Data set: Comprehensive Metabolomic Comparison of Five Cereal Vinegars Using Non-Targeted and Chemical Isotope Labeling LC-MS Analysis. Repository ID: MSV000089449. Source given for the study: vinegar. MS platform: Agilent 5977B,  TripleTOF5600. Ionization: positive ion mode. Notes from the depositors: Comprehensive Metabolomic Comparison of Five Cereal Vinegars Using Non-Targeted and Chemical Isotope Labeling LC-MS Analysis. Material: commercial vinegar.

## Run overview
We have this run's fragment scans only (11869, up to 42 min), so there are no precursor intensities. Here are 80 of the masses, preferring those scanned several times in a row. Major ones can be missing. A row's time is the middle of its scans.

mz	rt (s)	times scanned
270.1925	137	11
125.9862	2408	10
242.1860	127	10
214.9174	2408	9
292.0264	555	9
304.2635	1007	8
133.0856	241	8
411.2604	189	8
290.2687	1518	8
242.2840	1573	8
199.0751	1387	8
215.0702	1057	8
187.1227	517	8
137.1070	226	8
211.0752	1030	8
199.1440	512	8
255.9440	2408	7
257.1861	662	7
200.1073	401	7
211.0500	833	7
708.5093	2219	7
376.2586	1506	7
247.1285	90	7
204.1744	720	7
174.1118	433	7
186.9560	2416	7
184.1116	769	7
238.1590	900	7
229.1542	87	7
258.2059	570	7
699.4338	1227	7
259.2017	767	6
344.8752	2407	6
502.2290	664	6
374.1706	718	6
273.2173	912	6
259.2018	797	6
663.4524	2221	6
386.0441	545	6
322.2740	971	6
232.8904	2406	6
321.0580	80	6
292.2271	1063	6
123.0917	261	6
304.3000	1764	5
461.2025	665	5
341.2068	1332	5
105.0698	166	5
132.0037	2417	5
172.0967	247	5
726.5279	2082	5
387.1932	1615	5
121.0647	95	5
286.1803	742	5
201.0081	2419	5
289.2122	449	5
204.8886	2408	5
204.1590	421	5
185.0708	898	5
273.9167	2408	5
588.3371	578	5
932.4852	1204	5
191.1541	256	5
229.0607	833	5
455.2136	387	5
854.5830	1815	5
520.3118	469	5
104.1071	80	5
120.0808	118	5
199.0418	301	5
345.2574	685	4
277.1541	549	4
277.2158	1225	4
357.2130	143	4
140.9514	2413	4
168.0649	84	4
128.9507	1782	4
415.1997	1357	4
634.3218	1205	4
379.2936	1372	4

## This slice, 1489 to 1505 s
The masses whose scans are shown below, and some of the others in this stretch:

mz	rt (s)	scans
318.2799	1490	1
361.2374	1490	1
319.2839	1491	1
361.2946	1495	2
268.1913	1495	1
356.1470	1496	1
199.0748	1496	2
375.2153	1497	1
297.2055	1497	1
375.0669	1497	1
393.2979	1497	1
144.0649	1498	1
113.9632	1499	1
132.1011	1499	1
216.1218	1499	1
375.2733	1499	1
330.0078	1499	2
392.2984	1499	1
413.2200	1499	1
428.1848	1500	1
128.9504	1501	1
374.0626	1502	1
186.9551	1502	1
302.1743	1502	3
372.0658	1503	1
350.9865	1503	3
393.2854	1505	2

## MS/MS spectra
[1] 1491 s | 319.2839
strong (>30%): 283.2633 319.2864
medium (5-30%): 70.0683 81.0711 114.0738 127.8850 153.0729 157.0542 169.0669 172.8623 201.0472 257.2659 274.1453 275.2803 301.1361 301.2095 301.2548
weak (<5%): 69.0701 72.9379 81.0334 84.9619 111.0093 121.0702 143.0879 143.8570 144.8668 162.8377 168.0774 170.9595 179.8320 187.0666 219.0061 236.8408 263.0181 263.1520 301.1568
Best ion formula, uncertain: C18H39O4+.

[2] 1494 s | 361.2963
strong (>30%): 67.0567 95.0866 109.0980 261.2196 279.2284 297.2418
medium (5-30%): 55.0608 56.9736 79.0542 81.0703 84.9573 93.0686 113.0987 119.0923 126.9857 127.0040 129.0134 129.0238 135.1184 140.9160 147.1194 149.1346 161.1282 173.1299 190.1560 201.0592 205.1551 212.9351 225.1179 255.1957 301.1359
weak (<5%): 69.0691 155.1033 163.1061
Low-mass fragments fit 95.0866 C7H11+, 81.0703 C6H9+, 79.0542 C6H7+.

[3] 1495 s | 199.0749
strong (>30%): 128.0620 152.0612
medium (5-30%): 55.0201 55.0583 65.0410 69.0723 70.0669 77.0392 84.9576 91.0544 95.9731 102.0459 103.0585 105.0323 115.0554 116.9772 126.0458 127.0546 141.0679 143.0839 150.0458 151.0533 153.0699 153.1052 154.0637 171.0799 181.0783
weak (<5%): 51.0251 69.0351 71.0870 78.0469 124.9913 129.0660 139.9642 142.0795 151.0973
Level 4: C13H11O2+.
Peak formulas, by exact mass: 77.0392 C6H5+; 91.0544 C7H7+; 105.0323 C7H5O+ loss of C6H6O; 115.0554 C9H7+ loss of C4H4O2; 127.0546 C10H7+ loss of C3H4O2; 151.0533 C12H7+ loss of CH4O2; 153.0699 C12H9+ loss of CH2O2; 171.0799 C12H11O+ loss of CO

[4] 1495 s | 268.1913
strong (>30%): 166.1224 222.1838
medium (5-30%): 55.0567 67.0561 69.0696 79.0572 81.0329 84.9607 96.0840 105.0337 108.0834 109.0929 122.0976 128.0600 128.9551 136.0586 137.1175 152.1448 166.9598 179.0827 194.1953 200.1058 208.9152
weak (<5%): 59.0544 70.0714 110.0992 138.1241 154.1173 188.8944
Ion C15H26NO3+, likely [M+H]+ of C15H25NO3; structure open.
Peak formulas, by exact mass: 69.0696 C5H9+; 81.0329 C5H5O+; 105.0337 C7H5O+; 122.0976 C8H12N+; 152.1448 C10H18N+; 166.1224 C10H16NO+; 222.1838 C14H24NO+ loss of CH2O2

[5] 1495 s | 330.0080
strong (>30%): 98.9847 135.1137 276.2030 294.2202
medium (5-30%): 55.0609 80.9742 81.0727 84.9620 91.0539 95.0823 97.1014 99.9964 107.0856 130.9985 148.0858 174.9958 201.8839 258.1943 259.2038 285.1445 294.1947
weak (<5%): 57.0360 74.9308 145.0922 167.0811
Likely inorganic or metal-containing ion. This scan alone may not settle the call.

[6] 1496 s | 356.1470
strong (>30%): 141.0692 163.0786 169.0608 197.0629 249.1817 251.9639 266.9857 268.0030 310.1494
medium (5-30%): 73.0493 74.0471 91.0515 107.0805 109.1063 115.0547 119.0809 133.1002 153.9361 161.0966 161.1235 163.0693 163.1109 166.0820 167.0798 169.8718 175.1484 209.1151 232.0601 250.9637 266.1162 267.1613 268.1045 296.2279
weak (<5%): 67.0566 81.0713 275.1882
Best ion formula, uncertain: C20H22NO5+. Some main peaks are unassigned, so the spectrum may be mixed.

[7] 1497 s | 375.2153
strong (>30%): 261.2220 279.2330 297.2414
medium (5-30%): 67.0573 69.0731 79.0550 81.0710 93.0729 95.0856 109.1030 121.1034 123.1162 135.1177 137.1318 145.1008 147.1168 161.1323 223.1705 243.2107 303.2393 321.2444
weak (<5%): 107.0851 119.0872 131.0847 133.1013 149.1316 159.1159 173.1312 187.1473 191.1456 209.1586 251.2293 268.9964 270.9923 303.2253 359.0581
Best ion formula, uncertain: C22H31O5+.

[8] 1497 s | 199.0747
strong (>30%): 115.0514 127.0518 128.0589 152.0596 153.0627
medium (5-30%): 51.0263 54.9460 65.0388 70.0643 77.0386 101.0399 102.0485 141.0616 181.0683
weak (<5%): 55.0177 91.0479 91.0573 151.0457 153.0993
Low-mass fragments fit 101.0399 C8H5+, 77.0386 C6H5+, 70.0643 C4H8N+, 65.0388 C5H5+.

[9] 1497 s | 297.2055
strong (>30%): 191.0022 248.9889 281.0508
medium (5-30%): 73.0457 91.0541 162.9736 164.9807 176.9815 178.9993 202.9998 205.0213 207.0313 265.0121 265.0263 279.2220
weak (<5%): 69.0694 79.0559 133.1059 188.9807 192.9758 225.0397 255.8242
Likely siloxane background ion.

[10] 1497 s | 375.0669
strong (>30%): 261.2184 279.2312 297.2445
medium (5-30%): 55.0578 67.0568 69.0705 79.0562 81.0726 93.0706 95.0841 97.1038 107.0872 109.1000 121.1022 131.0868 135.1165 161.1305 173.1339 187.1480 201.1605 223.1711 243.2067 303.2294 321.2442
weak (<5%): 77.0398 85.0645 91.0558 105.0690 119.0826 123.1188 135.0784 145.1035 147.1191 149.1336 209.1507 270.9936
Low-mass fragments fit 135.1165 C10H15+, 131.0868 C10H11+, 121.1022 C9H13+, 93.0706 C7H9+, 69.0705 C5H9+.

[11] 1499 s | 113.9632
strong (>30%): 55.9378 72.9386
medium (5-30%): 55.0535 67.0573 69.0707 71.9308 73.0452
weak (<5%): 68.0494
Likely inorganic or metal-containing ion.

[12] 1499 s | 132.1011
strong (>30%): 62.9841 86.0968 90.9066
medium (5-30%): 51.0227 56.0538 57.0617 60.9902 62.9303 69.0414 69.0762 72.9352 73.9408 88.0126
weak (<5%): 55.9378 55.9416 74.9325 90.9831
Ion C6H14NO2+, likely [M+H]+ of C6H13NO2; structure open. Some main peaks are unassigned, so the spectrum may be mixed.

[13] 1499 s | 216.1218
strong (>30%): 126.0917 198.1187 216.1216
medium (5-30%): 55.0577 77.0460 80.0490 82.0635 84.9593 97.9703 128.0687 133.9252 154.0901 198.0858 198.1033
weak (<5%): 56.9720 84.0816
The ion is C10H18NO4+. This scan alone may not settle the call.

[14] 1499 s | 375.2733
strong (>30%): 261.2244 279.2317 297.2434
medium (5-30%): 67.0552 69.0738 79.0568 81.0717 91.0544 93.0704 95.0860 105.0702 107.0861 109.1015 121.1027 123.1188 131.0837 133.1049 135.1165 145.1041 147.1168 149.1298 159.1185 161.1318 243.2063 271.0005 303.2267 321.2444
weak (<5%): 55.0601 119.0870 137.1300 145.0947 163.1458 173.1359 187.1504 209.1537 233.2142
Ion C20H39O6+, likely [M+H]+ of C20H38O6; structure open. Class: Fatty Acyls.
Peak formulas, by exact mass: 67.0552 C5H7+; 91.0544 C7H7+; 93.0704 C7H9+; 95.0860 C7H11+; 105.0702 C8H9+; 107.0861 C8H11+; 109.1015 C8H13+; 135.1165 C10H15+; 147.1168 C11H15+; 161.1318 C12H17+; 279.2317 C18H31O2+; 297.2434 C18H33O3+ loss of C2H6O3; 321.2444 C20H33O3+ loss of 3 H2O

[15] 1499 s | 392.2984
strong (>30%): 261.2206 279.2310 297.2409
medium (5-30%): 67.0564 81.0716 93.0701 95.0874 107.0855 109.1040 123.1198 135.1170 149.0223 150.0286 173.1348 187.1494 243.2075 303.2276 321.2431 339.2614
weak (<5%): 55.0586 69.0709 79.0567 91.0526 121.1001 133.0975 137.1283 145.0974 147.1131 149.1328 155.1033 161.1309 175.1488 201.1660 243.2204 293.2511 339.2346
Ion C20H42NO6+, likely [M+NH4]+ of C20H38O6; structure open.
Peak formulas, by exact mass: 69.0709 C5H9+; 93.0701 C7H9+; 107.0855 C8H11+; 121.1001 C9H13+; 135.1170 C10H15+; 149.1328 C11H17+; 175.1488 C13H19+; 187.1494 C14H19+; 261.2206 C18H29O+; 279.2310 C18H31O2+; 297.2409 C18H33O3+; 321.2431 C20H33O3+

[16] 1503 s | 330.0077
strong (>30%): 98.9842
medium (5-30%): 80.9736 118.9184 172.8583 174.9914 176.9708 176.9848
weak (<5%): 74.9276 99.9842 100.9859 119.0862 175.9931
Likely inorganic or metal-containing ion.

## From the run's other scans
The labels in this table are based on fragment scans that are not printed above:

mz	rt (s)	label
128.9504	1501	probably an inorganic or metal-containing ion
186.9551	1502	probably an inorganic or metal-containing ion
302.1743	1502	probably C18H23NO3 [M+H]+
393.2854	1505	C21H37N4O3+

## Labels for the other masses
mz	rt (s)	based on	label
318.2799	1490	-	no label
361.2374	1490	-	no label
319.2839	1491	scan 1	tentatively C18H39O4+
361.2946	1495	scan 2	no label
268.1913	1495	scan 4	probably C15H25NO3 [M+H]+
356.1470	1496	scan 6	tentatively C20H22NO5+ (the spectrum may be mixed)
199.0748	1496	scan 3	C13H11O2+
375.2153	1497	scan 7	tentatively C22H31O5+
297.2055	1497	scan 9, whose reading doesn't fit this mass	no label
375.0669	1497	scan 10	no label
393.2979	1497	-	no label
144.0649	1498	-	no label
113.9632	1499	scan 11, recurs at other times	probably an inorganic or metal-containing ion (perhaps background, or a peak's tail)
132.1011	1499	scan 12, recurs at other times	probably C6H13NO2 [M+H]+ (the spectrum may be mixed) (perhaps background, or a peak's tail)
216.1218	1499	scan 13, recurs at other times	probably C10H18NO4+ (perhaps background, or a peak's tail)
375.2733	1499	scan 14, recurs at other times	probably C20H38O6 [M+H]+ (perhaps background, or a peak's tail)
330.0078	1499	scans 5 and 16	probably an inorganic or metal-containing ion
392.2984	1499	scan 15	probably C20H38O6 [M+NH4]+
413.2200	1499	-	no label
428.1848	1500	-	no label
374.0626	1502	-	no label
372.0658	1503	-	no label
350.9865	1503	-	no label